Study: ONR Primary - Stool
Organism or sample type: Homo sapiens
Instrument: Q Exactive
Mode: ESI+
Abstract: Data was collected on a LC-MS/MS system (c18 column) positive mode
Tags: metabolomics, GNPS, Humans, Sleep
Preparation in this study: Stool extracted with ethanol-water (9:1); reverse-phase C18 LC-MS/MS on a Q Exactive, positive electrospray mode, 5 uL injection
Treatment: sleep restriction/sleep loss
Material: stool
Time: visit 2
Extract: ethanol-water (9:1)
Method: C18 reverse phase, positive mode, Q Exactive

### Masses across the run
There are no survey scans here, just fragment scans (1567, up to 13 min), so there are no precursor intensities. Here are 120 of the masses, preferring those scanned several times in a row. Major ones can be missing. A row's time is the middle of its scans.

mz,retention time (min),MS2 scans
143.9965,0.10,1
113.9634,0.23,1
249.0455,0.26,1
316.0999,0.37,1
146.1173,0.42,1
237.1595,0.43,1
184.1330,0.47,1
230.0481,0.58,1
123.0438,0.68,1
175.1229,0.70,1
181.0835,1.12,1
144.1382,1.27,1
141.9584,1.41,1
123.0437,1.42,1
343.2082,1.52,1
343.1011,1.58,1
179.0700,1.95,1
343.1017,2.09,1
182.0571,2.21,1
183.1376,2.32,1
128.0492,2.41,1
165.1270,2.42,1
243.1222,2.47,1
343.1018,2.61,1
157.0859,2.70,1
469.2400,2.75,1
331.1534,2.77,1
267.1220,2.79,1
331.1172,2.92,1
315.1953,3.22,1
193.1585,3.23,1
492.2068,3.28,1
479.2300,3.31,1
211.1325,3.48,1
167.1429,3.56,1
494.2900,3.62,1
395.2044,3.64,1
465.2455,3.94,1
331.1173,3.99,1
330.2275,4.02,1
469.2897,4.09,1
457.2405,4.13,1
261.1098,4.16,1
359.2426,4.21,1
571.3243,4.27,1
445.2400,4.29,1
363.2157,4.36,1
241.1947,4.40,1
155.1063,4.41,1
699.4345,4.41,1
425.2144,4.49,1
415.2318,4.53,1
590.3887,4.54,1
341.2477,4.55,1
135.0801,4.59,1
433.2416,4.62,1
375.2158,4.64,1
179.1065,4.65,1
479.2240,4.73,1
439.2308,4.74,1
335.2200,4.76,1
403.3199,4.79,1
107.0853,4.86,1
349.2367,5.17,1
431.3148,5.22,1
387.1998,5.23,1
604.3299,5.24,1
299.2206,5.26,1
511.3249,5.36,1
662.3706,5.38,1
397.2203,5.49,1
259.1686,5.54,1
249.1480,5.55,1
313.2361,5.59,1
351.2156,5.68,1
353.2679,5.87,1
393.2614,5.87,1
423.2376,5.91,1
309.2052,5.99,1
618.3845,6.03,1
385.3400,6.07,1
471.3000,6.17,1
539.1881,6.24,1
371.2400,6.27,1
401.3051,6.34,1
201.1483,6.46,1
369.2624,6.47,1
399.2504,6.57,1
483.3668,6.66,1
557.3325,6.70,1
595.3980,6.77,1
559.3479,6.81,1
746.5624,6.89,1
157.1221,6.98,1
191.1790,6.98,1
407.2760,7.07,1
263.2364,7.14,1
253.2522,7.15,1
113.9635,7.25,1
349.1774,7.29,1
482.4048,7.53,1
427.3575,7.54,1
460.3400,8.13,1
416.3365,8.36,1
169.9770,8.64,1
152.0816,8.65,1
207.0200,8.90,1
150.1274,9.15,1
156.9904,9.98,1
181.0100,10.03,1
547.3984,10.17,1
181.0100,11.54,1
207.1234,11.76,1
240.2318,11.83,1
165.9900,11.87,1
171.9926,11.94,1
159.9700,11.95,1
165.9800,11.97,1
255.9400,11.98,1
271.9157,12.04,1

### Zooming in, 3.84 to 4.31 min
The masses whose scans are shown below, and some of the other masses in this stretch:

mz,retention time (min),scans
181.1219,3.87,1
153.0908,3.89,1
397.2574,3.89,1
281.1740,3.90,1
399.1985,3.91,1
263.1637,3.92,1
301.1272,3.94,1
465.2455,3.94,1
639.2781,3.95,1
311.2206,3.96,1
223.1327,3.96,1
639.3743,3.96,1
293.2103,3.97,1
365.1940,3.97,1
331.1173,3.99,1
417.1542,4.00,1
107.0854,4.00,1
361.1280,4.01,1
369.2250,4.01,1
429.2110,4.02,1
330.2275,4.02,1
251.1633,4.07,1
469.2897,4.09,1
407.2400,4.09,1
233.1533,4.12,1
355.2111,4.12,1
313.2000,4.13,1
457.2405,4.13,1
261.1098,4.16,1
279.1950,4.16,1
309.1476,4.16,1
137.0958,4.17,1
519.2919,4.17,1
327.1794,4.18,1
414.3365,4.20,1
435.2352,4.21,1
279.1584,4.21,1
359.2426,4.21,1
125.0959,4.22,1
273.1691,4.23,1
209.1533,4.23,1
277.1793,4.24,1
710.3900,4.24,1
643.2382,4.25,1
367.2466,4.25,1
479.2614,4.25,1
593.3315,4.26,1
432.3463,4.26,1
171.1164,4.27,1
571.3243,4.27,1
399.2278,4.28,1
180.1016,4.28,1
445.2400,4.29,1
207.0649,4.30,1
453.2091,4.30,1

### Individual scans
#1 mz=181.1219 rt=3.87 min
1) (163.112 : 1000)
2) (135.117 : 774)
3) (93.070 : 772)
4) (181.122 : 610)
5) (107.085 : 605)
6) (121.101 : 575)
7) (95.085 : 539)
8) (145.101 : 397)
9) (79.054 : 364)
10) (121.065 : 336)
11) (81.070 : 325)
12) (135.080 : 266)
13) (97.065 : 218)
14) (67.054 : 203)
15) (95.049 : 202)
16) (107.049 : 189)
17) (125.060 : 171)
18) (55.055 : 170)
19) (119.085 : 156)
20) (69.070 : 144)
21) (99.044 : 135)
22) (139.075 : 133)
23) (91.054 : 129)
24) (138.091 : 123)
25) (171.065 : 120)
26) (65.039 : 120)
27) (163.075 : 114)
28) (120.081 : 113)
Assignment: Best formula C11H16O2 as [M+H]+; not identified further.
Assigned peaks:
55.055 C4H7+ loss of C7H10O2
65.039 C5H5+ loss of C6H12O2
67.054 C5H7+ loss of C6H10O2
69.070 C5H9+ loss of C6H8O2
79.054 C6H7+ loss of C5H10O2
81.070 C6H9+ loss of C5H8O2
91.054 C7H7+ loss of C4H10O2
93.070 C7H9+ loss of C4H8O2
95.049 C6H7O+ loss of C5H10O
95.085 C7H11+ loss of C4H6O2
97.065 C6H9O+ loss of C5H8O
99.044 C5H7O2+ loss of C6H10
107.049 C7H7O+ loss of C4H10O
107.085 C8H11+ loss of C3H6O2
119.085 C9H11+ loss of C2H6O2
121.065 C8H9O+ loss of C3H8O
121.101 C9H13+ loss of C2H4O2
125.060 C7H9O2+ loss of C4H8
135.080 C9H11O+ loss of C2H6O
135.117 C10H15+ loss of CH2O2
139.075 C8H11O2+ loss of C3H6
145.101 C11H13+ loss of 2 H2O
163.112 C11H15O+ loss of H2O
181.122 precursor

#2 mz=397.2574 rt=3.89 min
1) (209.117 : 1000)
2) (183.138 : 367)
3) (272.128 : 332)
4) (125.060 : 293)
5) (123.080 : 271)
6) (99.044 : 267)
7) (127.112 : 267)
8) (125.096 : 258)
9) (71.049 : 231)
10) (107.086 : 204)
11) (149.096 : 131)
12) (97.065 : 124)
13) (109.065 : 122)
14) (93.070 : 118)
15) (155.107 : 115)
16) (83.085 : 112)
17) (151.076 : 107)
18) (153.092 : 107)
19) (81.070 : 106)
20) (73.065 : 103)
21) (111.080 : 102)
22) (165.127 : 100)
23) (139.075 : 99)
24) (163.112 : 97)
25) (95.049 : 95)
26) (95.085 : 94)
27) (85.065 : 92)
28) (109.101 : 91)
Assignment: C22H37O6+; most likely C22H36O6 as [M+H]+. No structure assigned. Estimated probability 0.73.
Assigned peaks:
71.049 C4H7O+
73.065 C4H9O+
81.070 C6H9+
83.085 C6H11+
85.065 C5H9O+
93.070 C7H9+
95.049 C6H7O+
95.085 C7H11+
97.065 C6H9O+
99.044 C5H7O2+
107.086 C8H11+
109.065 C7H9O+
109.101 C8H13+
111.080 C7H11O+
123.080 C8H11O+
125.060 C7H9O2+
125.096 C8H13O+
127.112 C8H15O+
139.075 C8H11O2+
149.096 C10H13O+
151.076 C9H11O2+
153.092 C9H13O2+
155.107 C9H15O2+
163.112 C11H15O+
165.127 C11H17O+
183.138 C11H19O2+
209.117 C12H17O3+ loss of C10H20O3

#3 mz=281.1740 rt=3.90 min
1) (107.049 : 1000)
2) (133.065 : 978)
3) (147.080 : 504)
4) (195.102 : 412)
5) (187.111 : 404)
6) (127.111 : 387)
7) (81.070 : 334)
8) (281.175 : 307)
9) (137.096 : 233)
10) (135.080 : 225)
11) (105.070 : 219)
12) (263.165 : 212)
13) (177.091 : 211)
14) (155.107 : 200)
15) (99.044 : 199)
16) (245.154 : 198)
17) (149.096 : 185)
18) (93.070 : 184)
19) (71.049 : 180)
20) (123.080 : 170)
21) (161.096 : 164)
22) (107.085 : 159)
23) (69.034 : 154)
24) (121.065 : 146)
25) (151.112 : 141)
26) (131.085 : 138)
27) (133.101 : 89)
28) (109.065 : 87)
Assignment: Ion formula C16H25O4+; adduct and structure open. Estimated probability 0.98.
Assigned peaks:
69.034 C4H5O+
71.049 C4H7O+
81.070 C6H9+
93.070 C7H9+ loss of C9H16O4
99.044 C5H7O2+ loss of C11H18O2
105.070 C8H9+ loss of C8H16O4
107.049 C7H7O+ loss of C9H18O3
107.085 C8H11+ loss of C8H14O4
109.065 C7H9O+ loss of C9H16O3
121.065 C8H9O+ loss of C8H16O3
123.080 C8H11O+ loss of C8H14O3
127.111 C8H15O+ loss of C8H10O3
131.085 C10H11+ loss of C6H14O4
133.065 C9H9O+ loss of C7H16O3
133.101 C10H13+ loss of C6H12O4
135.080 C9H11O+ loss of C7H14O3
137.096 C9H13O+ loss of C7H12O3
147.080 C10H11O+ loss of C6H14O3
149.096 C10H13O+ loss of C6H12O3
151.112 C10H15O+ loss of C6H10O3
155.107 C9H15O2+ loss of C7H10O2
161.096 C11H13O+ loss of C5H12O3
177.091 C11H13O2+ loss of C5H12O2
187.111 C13H15O+
195.102 C11H15O3+ loss of C5H10O
245.154 C16H21O2+ loss of 2 H2O
263.165 C16H23O3+ loss of H2O
281.175 precursor

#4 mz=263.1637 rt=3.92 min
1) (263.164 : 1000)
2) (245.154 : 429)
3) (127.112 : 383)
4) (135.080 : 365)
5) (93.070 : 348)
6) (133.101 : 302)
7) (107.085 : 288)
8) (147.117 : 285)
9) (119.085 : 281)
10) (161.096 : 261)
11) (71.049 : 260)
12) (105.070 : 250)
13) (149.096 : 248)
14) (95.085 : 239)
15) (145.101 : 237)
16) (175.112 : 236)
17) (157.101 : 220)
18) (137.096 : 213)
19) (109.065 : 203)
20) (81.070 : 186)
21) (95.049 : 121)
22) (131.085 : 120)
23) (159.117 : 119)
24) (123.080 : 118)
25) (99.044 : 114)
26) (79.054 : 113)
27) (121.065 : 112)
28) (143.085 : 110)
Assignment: Ion formula C16H23O3+; adduct and structure open. Estimated probability 1.00.
Assigned peaks:
71.049 C4H7O+ loss of C12H16O2
79.054 C6H7+ loss of C10H16O3
81.070 C6H9+ loss of C10H14O3
93.070 C7H9+ loss of C9H14O3
95.049 C6H7O+ loss of C10H16O2
95.085 C7H11+ loss of C9H12O3
99.044 C5H7O2+ loss of C11H16O
105.070 C8H9+ loss of C8H14O3
107.085 C8H11+ loss of C8H12O3
109.065 C7H9O+ loss of C9H14O2
119.085 C9H11+ loss of C7H12O3
121.065 C8H9O+ loss of C8H14O2
123.080 C8H11O+ loss of C8H12O2
127.112 C8H15O+ loss of C8H8O2
131.085 C10H11+ loss of C6H12O3
133.101 C10H13+ loss of C6H10O3
135.080 C9H11O+ loss of C7H12O2
137.096 C9H13O+ loss of C7H10O2
143.085 C11H11+ loss of C5H12O3
145.101 C11H13+ loss of C5H10O3
147.117 C11H15+ loss of C5H8O3
149.096 C10H13O+ loss of C6H10O2
157.101 C12H13+ loss of C4H10O3
159.117 C12H15+ loss of C4H8O3
161.096 C11H13O+ loss of C5H10O2
175.112 C12H15O+ loss of C4H8O2
245.154 C16H21O2+ loss of H2O
263.164 precursor

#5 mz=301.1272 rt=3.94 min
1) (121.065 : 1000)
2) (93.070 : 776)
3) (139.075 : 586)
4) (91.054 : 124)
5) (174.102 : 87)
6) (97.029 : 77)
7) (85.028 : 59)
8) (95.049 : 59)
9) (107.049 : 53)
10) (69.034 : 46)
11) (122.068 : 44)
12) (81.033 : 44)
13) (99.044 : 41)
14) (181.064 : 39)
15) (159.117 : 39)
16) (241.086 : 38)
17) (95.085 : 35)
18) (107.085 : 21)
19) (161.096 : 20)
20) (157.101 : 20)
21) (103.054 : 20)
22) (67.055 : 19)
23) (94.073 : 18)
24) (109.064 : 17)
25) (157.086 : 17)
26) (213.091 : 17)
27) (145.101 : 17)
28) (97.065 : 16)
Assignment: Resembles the [M+H]+ spectrum of 2-Acetyl-5-hydroxy-3-methylphenyl beta-D-glucopyranoside (CC(=O)c1c(C)cc(O)cc1OC1OC(CO)C(O)C(O)C1O, m/z 329.1231); the precursor differs by -CO. So [M+H]+ of C14H20O7. The formula is firmer than the structure.
Assigned peaks:
85.028 C4H5O2+
91.054 C7H7+
93.070 C7H9+
97.065 C6H9O+
103.054 C8H7+ loss of C6H14O7
107.049 C7H7O+ loss of C7H14O6
121.065 C8H9O+ loss of C6H12O6
139.075 C8H11O2+ loss of C6H10O5

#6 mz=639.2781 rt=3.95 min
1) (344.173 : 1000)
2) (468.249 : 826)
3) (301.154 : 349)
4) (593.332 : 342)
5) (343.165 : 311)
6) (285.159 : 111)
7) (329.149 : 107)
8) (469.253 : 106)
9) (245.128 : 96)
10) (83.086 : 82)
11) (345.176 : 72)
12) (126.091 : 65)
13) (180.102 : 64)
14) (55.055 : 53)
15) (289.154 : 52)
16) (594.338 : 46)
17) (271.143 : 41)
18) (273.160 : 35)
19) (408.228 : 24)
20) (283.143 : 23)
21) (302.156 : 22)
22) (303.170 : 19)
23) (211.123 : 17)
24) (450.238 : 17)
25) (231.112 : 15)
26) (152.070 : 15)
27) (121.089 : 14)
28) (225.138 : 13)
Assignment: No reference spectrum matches. No formula scored well. Low-mass fragments fit 126.091 C7H12NO+, 83.086 C6H11+, 55.055 C4H7+.

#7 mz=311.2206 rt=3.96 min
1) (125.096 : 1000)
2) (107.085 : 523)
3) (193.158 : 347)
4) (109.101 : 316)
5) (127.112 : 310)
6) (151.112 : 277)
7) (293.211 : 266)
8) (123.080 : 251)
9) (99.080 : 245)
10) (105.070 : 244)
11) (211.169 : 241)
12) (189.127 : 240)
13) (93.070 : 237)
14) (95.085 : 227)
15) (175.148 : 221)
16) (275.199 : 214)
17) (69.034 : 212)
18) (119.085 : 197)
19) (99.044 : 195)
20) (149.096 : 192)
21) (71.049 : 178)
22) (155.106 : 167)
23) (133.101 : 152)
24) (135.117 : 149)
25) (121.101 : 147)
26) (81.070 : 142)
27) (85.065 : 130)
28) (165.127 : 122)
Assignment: Ion formula C18H31O4+; adduct and structure open. Estimated probability 1.00.
Assigned peaks:
69.034 C4H5O+
71.049 C4H7O+
81.070 C6H9+
85.065 C5H9O+
93.070 C7H9+
95.085 C7H11+
99.044 C5H7O2+
99.080 C6H11O+
105.070 C8H9+
107.085 C8H11+
109.101 C8H13+
119.085 C9H11+ loss of C9H20O4
121.101 C9H13+ loss of C9H18O4
123.080 C8H11O+ loss of C10H20O3
125.096 C8H13O+ loss of C10H18O3
127.112 C8H15O+ loss of C10H16O3
133.101 C10H13+ loss of C8H18O4
135.117 C10H15+ loss of C8H16O4
149.096 C10H13O+ loss of C8H18O3
151.112 C10H15O+ loss of C8H16O3
155.106 C9H15O2+ loss of C9H16O2
165.127 C11H17O+ loss of C7H14O3
175.148 C13H19+ loss of C5H12O4
193.158 C13H21O+ loss of C5H10O3
211.169 C13H23O2+ loss of C5H8O2
293.211 C18H29O3+ loss of H2O

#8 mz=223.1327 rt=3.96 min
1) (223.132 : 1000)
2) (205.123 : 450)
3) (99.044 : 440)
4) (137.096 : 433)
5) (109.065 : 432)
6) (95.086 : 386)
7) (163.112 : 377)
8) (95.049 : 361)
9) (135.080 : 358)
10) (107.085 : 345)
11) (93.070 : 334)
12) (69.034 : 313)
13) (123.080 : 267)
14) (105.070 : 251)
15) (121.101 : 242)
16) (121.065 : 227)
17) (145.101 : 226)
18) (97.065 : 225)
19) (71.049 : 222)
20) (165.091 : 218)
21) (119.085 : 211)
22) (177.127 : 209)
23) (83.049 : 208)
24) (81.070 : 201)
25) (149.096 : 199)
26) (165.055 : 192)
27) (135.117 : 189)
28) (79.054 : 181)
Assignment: Level 3: related to the [M+H-2H2O]+ ion of Dihydroartemisinin, CC1CCC2C(C)C(O)OC3OC4(C)CCC1C32OO4, with -C2H2 (-26.0157 Da). Ion formula C13H19O3+. Treat the relationship as a lead only.
Assigned peaks:
69.034 C4H5O+ loss of C9H14O2
71.049 C4H7O+ loss of C9H12O2
79.054 C6H7+ loss of C7H12O3
81.070 C6H9+ loss of C7H10O3
83.049 C5H7O+ loss of C8H12O2
93.070 C7H9+ loss of C6H10O3
95.049 C6H7O+ loss of C7H12O2
95.086 C7H11+ loss of C6H8O3
97.065 C6H9O+ loss of C7H10O2
99.044 C5H7O2+ loss of C8H12O
105.070 C8H9+ loss of C5H10O3
107.085 C8H11+ loss of C5H8O3
109.065 C7H9O+ loss of C6H10O2
119.085 C9H11+ loss of C4H8O3
121.065 C8H9O+ loss of C5H10O2
121.101 C9H13+ loss of C4H6O3
123.080 C8H11O+ loss of C5H8O2
135.080 C9H11O+ loss of C4H8O2
135.117 C10H15+ loss of C3H4O3
137.096 C9H13O+ loss of C4H6O2
145.101 C11H13+ loss of C2H6O3
149.096 C10H13O+ loss of C3H6O2
163.112 C11H15O+ loss of C2H4O2
165.091 C10H13O2+ loss of C3H6O
177.127 C12H17O+ loss of CH2O2
205.123 C13H17O2+ loss of H2O
223.132 precursor

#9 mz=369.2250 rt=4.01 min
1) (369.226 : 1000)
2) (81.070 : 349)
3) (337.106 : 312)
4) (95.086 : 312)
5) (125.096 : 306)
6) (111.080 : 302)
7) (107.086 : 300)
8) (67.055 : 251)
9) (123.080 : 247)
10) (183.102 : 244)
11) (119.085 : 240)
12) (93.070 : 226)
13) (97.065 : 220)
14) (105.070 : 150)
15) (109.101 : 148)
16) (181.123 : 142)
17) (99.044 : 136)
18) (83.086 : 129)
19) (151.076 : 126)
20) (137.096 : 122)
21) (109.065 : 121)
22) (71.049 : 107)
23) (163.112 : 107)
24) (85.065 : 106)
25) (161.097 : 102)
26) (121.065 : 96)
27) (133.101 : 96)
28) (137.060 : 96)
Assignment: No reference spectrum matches. No formula scored well. Low-mass fragments fit 163.112 C11H15O+, 151.076 C9H11O2+, 137.096 C9H13O+, 133.101 C10H13+, 125.096 C8H13O+, 123.080 C8H11O+, 121.065 C8H9O+, 119.085 C9H11+, 111.080 C7H11O+, 109.101 C8H13+, 109.065 C7H9O+, 107.086 C8H11+, 105.070 C8H9+, 99.044 C5H7O2+, 97.065 C6H9O+, 95.086 C7H11+, 93.070 C7H9+, 85.065 C5H9O+, 83.086 C6H11+, 81.070 C6H9+, 71.049 C4H7O+, 67.055 C5H7+.

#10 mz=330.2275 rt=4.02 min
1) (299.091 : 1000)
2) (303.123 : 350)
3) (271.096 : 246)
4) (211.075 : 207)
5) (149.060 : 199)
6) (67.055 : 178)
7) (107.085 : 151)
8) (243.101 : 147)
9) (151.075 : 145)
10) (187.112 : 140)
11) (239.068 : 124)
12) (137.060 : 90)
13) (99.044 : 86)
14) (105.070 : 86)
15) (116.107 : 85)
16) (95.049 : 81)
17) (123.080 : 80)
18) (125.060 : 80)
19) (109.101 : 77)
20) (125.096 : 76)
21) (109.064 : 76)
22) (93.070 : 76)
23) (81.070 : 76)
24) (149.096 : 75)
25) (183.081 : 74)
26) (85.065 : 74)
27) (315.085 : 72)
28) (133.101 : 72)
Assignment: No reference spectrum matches. No formula scored well. Low-mass fragments fit 125.096 C8H13O+, 125.060 C7H9O2+, 123.080 C8H11O+, 116.107 C6H14NO+, 109.101 C8H13+, 109.064 C7H9O+, 107.085 C8H11+, 105.070 C8H9+, 99.044 C5H7O2+, 95.049 C6H7O+, 93.070 C7H9+, 85.065 C5H9O+, 81.070 C6H9+, 67.055 C5H7+.

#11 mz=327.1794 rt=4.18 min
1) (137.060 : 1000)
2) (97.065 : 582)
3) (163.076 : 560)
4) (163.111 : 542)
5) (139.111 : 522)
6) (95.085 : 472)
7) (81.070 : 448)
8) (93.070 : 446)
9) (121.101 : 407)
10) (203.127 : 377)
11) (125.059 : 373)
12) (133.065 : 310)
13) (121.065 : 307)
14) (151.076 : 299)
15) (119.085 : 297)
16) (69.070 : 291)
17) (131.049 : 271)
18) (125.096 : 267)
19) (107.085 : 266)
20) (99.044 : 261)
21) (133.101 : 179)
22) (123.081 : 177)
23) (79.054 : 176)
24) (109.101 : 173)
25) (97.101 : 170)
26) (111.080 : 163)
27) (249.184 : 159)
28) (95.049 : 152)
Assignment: C17H27O6+; most likely C17H26O6 as [M+H]+. No structure assigned. Estimated probability 0.75.
Assigned peaks:
69.070 C5H9+
79.054 C6H7+
81.070 C6H9+
93.070 C7H9+
95.049 C6H7O+
95.085 C7H11+
97.065 C6H9O+
97.101 C7H13+
99.044 C5H7O2+
107.085 C8H11+
109.101 C8H13+
111.080 C7H11O+
119.085 C9H11+
121.065 C8H9O+
121.101 C9H13+
123.081 C8H11O+
125.059 C7H9O2+
125.096 C8H13O+
131.049 C9H7O+
133.065 C9H9O+ loss of C8H18O5
133.101 C10H13+ loss of C7H14O6
137.060 C8H9O2+ loss of C9H18O4
139.111 C9H15O+ loss of C8H12O5
151.076 C9H11O2+ loss of C8H16O4
163.076 C10H11O2+ loss of C7H16O4
163.111 C11H15O+ loss of C6H12O5
203.127 C10H19O4+ loss of C7H8O2
249.184 C16H25O2+ loss of CH2O4

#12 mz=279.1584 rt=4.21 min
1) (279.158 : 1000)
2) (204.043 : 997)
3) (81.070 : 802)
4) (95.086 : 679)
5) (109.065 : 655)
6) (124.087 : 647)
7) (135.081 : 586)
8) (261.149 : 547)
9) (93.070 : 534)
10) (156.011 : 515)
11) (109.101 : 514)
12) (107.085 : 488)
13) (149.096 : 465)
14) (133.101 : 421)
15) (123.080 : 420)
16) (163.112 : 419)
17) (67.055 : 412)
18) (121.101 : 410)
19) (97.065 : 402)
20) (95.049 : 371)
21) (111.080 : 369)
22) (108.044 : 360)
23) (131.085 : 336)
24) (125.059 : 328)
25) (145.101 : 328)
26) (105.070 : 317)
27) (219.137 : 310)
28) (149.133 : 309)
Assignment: Ion formula probably C16H23O4+. This spectrum alone may not be enough to confirm it. Estimated probability 0.53.
Assigned peaks:
67.055 C5H7+
81.070 C6H9+ loss of C10H14O4
93.070 C7H9+ loss of C9H14O4
95.049 C6H7O+ loss of C10H16O3
95.086 C7H11+ loss of C9H12O4
97.065 C6H9O+ loss of C10H14O3
105.070 C8H9+ loss of C8H14O4
107.085 C8H11+ loss of C8H12O4
109.065 C7H9O+ loss of C9H14O3
109.101 C8H13+ loss of C8H10O4
111.080 C7H11O+ loss of C9H12O3
121.101 C9H13+ loss of C7H10O4
123.080 C8H11O+ loss of C8H12O3
125.059 C7H9O2+ loss of C9H14O2
131.085 C10H11+ loss of C6H12O4
133.101 C10H13+ loss of C6H10O4
135.081 C9H11O+ loss of C7H12O3
145.101 C11H13+ loss of C5H10O4
149.096 C10H13O+ loss of C6H10O3
149.133 C11H17+ loss of C5H6O4
163.112 C11H15O+ loss of C5H8O3
219.137 C14H19O2+ loss of C2H4O2
261.149 C16H21O3+ loss of H2O
279.158 precursor

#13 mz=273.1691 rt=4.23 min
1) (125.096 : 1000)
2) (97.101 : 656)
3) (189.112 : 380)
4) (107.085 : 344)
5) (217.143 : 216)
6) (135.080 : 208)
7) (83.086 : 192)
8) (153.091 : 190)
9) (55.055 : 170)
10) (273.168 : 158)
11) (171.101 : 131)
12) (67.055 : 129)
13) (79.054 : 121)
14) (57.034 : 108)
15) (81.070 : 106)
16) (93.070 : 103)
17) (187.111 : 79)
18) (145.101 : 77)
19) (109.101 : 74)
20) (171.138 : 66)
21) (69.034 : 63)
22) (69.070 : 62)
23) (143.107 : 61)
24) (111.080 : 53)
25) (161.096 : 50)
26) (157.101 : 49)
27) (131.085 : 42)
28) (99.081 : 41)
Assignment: C14H25O5+; most likely C14H24O5 as [M+H]+. No structure assigned. Estimated probability 0.82.
Assigned peaks:
55.055 C4H7+
57.034 C3H5O+
67.055 C5H7+
69.034 C4H5O+
69.070 C5H9+
79.054 C6H7+ loss of C8H18O5
81.070 C6H9+ loss of C8H16O5
83.086 C6H11+ loss of C8H14O5
93.070 C7H9+ loss of C7H16O5
97.101 C7H13+ loss of C7H12O5
99.081 C6H11O+ loss of C8H14O4
107.085 C8H11+ loss of C6H14O5
109.101 C8H13+ loss of C6H12O5
111.080 C7H11O+ loss of C7H14O4
125.096 C8H13O+ loss of C6H12O4
131.085 C10H11+
135.080 C9H11O+
143.107 C8H15O2+ loss of C6H10O3
145.101 C11H13+
153.091 C9H13O2+ loss of C5H12O3
157.101 C12H13+
161.096 C11H13O+
171.101 C9H15O3+ loss of C5H10O2
171.138 C10H19O2+ loss of C4H6O3
187.111 C13H15O+
189.112 C9H17O4+ loss of C5H8O
217.143 C11H21O4+ loss of C3H4O
273.168 precursor

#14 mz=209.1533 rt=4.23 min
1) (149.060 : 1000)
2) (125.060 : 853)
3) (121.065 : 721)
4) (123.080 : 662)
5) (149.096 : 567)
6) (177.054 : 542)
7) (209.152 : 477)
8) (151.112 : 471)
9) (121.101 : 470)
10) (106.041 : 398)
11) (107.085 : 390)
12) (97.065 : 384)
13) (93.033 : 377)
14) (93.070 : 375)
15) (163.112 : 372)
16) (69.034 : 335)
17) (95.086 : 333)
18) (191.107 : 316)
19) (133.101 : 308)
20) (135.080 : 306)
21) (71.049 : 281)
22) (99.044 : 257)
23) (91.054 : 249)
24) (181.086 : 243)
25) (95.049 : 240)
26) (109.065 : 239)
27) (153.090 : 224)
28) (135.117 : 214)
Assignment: C13H21O2+; most likely C13H20O2 as [M+H]+. No structure assigned. Estimated probability 0.91.
Assigned peaks:
69.034 C4H5O+ loss of C9H16O
71.049 C4H7O+ loss of C9H14O
91.054 C7H7+ loss of C6H14O2
93.033 C6H5O+ loss of C7H16O
93.070 C7H9+ loss of C6H12O2
95.049 C6H7O+ loss of C7H14O
95.086 C7H11+ loss of C6H10O2
97.065 C6H9O+ loss of C7H12O
99.044 C5H7O2+ loss of C8H14
106.041 C7H6O+•
107.085 C8H11+ loss of C5H10O2
109.065 C7H9O+ loss of C6H12O
121.065 C8H9O+ loss of C5H12O
121.101 C9H13+ loss of C4H8O2
123.080 C8H11O+ loss of C5H10O
125.060 C7H9O2+ loss of C6H12
133.101 C10H13+ loss of C3H8O2
135.080 C9H11O+ loss of C4H10O
135.117 C10H15+ loss of C3H6O2
149.096 C10H13O+ loss of C3H8O
151.112 C10H15O+ loss of C3H6O
153.090 C9H13O2+ loss of C4H8
163.112 C11H15O+ loss of C2H6O
209.152 precursor

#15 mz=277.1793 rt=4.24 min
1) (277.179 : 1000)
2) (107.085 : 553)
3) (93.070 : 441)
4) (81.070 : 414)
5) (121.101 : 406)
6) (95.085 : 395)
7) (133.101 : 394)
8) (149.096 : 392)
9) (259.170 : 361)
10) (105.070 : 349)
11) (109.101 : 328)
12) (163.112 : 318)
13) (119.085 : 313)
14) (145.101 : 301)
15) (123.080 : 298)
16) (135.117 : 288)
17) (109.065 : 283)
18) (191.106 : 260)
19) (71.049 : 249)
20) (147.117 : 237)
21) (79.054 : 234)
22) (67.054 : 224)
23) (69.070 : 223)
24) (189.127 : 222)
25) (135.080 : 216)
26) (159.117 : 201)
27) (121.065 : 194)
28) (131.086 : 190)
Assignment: Ion formula C17H25O3+; adduct and structure open. Estimated probability 0.99.
Assigned peaks:
67.054 C5H7+
69.070 C5H9+
71.049 C4H7O+
79.054 C6H7+ loss of C11H18O3
81.070 C6H9+ loss of C11H16O3
93.070 C7H9+ loss of C10H16O3
95.085 C7H11+ loss of C10H14O3
105.070 C8H9+ loss of C9H16O3
107.085 C8H11+ loss of C9H14O3
109.065 C7H9O+ loss of C10H16O2
109.101 C8H13+ loss of C9H12O3
119.085 C9H11+ loss of C8H14O3
121.065 C8H9O+ loss of C9H16O2
121.101 C9H13+ loss of C8H12O3
123.080 C8H11O+ loss of C9H14O2
131.086 C10H11+ loss of C7H14O3
133.101 C10H13+ loss of C7H12O3
135.080 C9H11O+ loss of C8H14O2
135.117 C10H15+ loss of C7H10O3
145.101 C11H13+ loss of C6H12O3
147.117 C11H15+ loss of C6H10O3
149.096 C10H13O+ loss of C7H12O2
159.117 C12H15+ loss of C5H10O3
163.112 C11H15O+ loss of C6H10O2
189.127 C13H17O+ loss of C4H8O2
191.106 C12H15O2+ loss of C5H10O
259.170 C17H23O2+ loss of H2O
277.179 precursor

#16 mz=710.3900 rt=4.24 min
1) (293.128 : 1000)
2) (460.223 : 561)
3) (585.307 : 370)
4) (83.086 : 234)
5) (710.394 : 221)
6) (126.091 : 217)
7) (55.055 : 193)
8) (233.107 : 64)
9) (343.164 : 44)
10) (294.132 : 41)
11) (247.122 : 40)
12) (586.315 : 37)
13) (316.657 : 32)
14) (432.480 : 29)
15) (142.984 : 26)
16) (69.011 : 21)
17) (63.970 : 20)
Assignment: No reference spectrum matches. No formula scored well. Low-mass fragments fit 126.091 C7H12NO+, 83.086 C6H11+, 55.055 C4H7+.

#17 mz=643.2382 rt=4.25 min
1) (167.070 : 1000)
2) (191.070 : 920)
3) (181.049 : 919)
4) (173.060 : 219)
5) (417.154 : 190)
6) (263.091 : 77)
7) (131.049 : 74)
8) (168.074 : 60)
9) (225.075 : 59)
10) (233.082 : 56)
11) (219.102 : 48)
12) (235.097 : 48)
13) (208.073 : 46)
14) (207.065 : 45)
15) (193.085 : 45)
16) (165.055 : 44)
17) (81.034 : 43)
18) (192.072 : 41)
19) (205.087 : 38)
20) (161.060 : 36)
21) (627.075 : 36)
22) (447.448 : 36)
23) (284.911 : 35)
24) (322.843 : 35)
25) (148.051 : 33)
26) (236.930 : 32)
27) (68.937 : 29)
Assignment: C33H39O13+; most likely C33H38O13 as [M+H]+. No structure assigned. Estimated probability 0.87. Class: Furanoid lignans.
Assigned peaks:
81.034 C5H5O+
131.049 C9H7O+
165.055 C9H9O3+
167.070 C9H11O3+
173.060 C11H9O2+
181.049 C9H9O4+
191.070 C11H11O3+
193.085 C11H13O3+
207.065 C11H11O4+
219.102 C13H15O3+
225.075 C11H13O5+
233.082 C13H13O4+
235.097 C13H15O4+
263.091 C14H15O5+
417.154 C22H25O8+

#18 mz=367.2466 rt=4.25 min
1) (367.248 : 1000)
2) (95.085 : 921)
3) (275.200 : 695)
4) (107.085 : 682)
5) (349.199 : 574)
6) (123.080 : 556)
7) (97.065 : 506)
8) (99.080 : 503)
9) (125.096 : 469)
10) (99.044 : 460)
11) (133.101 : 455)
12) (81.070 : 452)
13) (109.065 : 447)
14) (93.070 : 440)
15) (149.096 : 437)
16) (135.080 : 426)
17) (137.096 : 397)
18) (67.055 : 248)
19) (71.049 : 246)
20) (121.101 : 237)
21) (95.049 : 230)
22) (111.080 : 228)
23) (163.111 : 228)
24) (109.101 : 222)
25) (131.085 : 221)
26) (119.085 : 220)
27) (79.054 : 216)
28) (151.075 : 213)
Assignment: Ion formula C21H35O5+; adduct and structure open. Estimated probability 0.99.
Assigned peaks:
67.055 C5H7+
71.049 C4H7O+
79.054 C6H7+
81.070 C6H9+
93.070 C7H9+
95.049 C6H7O+
95.085 C7H11+
97.065 C6H9O+
99.044 C5H7O2+
99.080 C6H11O+
107.085 C8H11+
109.065 C7H9O+
109.101 C8H13+
111.080 C7H11O+
119.085 C9H11+
121.101 C9H13+
123.080 C8H11O+
125.096 C8H13O+
131.085 C10H11+
133.101 C10H13+
135.080 C9H11O+
137.096 C9H13O+
149.096 C10H13O+
151.075 C9H11O2+
163.111 C11H15O+
275.200 C18H27O2+ loss of C3H8O3
367.248 precursor

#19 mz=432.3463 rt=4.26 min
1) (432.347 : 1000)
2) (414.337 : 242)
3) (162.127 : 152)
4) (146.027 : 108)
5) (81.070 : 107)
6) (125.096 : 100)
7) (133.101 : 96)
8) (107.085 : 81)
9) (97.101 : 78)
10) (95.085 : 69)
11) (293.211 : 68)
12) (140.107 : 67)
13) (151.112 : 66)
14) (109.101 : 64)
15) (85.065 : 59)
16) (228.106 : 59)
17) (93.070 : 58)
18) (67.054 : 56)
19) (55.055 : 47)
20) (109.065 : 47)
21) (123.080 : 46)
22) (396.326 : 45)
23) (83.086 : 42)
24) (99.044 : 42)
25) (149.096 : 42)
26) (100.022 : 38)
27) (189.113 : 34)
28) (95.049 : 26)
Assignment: C27H46NO3+; most likely C27H45NO3 as [M+H]+. No structure assigned. Estimated probability 0.84.
Assigned peaks:
55.055 C4H7+
67.054 C5H7+
81.070 C6H9+
83.086 C6H11+
85.065 C5H9O+
93.070 C7H9+
95.049 C6H7O+
95.085 C7H11+
97.101 C7H13+
99.044 C5H7O2+
107.085 C8H11+
109.065 C7H9O+
109.101 C8H13+
123.080 C8H11O+
125.096 C8H13O+
133.101 C10H13+
140.107 C8H14NO+
149.096 C10H13O+
151.112 C10H15O+
162.127 C11H16N+
293.211 C18H29O3+ loss of C9H17N
396.326 C27H42NO+ loss of 2 H2O
414.337 C27H44NO2+ loss of H2O
432.347 precursor

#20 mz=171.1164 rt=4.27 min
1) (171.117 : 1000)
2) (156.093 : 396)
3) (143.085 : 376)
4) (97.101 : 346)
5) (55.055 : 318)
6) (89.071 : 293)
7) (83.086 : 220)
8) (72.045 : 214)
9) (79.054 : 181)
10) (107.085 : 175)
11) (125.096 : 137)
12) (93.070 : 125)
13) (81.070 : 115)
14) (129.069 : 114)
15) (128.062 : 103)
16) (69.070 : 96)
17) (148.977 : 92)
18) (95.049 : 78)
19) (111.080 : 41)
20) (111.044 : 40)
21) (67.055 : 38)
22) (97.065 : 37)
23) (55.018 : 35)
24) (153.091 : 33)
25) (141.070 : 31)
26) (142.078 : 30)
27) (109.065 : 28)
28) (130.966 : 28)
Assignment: Ion formula C13H15+; adduct and structure open. Estimated probability 0.95.
Assigned peaks:
55.055 C4H7+ loss of C9H8
67.055 C5H7+ loss of C8H8
69.070 C5H9+ loss of C8H6
79.054 C6H7+ loss of C7H8
81.070 C6H9+ loss of C7H6
83.086 C6H11+ loss of C7H4
93.070 C7H9+ loss of C6H6
107.085 C8H11+ loss of C5H4
128.062 C10H8+•
129.069 C10H9+ loss of C3H6
141.070 C11H9+ loss of C2H6
143.085 C11H11+ loss of C2H4
156.093 C12H12+•
171.117 precursor

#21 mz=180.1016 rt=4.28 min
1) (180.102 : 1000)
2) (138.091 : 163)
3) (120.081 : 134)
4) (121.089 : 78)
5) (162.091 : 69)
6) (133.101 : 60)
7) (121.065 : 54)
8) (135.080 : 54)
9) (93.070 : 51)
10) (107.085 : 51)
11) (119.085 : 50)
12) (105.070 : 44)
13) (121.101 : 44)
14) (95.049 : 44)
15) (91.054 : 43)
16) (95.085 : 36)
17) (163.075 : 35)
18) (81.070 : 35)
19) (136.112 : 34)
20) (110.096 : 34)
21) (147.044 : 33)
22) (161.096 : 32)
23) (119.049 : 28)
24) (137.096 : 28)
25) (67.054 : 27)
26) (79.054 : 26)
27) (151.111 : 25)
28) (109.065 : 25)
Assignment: Ion formula C10H14NO2+; adduct and structure open. May be an in-source fragment. Estimated probability 0.99.
Assigned peaks:
67.054 C5H7+ loss of C5H7NO2
79.054 C6H7+ loss of C4H7NO2
81.070 C6H9+ loss of C4H5NO2
91.054 C7H7+ loss of C3H7NO2
93.070 C7H9+ loss of C3H5NO2
95.049 C6H7O+ loss of C4H7NO
95.085 C7H11+ loss of C3H3NO2
105.070 C8H9+ loss of C2H5NO2
107.085 C8H11+ loss of C2H3NO2
109.065 C7H9O+ loss of C3H5NO
110.096 C7H12N+ loss of C3H2O2
119.049 C8H7O+ loss of C2H7NO
119.085 C9H11+ loss of CH3NO2
120.081 C8H10N+ loss of C2H4O2
121.065 C8H9O+ loss of C2H5NO
121.089 C8H11N+•
121.101 C9H13+ loss of CHNO2
135.080 C9H11O+ loss of CH3NO
136.112 C9H14N+ loss of CO2
137.096 C9H13O+ loss of HNCO
138.091 C8H12NO+ loss of C2H2O
162.091 C10H12NO+ loss of H2O
163.075 C10H11O2+ loss of NH3
180.102 precursor

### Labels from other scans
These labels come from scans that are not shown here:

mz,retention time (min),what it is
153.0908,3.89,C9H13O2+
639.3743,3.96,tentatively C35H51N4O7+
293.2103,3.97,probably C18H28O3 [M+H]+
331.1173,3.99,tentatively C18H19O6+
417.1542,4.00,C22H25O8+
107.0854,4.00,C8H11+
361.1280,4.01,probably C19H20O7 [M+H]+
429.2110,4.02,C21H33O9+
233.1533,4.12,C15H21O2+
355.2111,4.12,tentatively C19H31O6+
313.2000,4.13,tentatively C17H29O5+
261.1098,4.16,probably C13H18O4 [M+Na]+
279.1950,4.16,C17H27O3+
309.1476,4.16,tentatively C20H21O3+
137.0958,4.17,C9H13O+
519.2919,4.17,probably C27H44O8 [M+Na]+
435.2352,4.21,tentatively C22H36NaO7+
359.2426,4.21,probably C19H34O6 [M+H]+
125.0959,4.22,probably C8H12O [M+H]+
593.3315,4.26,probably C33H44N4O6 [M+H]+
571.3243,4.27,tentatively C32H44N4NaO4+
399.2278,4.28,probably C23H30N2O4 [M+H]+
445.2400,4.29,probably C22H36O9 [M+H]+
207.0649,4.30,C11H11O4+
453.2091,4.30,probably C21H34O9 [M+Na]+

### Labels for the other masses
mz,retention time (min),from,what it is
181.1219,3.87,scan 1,probably C11H16O2 [M+H]+
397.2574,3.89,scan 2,probably C22H36O6 [M+H]+
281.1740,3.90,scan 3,C16H25O4+
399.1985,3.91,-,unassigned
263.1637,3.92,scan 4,"C16H23O3+, in a PEG-type series, so probably a contaminant"
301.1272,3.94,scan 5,probably C14H20O7 [M+H]+
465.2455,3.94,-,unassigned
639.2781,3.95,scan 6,unassigned
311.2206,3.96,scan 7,C18H31O4+
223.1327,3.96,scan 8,C13H19O3+
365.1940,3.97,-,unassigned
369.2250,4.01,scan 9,unassigned
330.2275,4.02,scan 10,unassigned
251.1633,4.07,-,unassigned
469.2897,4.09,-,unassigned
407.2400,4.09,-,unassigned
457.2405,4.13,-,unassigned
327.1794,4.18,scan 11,probably C17H26O6 [M+H]+
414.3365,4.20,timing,probably [M+H-H2O]+ of the molecule that gives 432.3463 (C27H45NO3)
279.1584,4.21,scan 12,tentatively C16H23O4+
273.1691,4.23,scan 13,probably C14H24O5 [M+H]+
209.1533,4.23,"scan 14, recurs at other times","probably C13H20O2 [M+H]+ (perhaps background, or a peak's tail)"
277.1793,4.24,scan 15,C17H25O3+
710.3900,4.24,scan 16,unassigned
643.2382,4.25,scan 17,probably C33H38O13 [M+H]+
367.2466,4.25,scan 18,C21H35O5+
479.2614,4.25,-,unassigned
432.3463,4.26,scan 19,probably C27H45NO3 [M+H]+
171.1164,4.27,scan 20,C13H15+
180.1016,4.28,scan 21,C10H14NO2+

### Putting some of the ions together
- At 4.26 min, 2 masses probably come from one molecule, C27H45NO3: 432.3463 [M+H]+ and 414.3365 [M+H-H2O]+.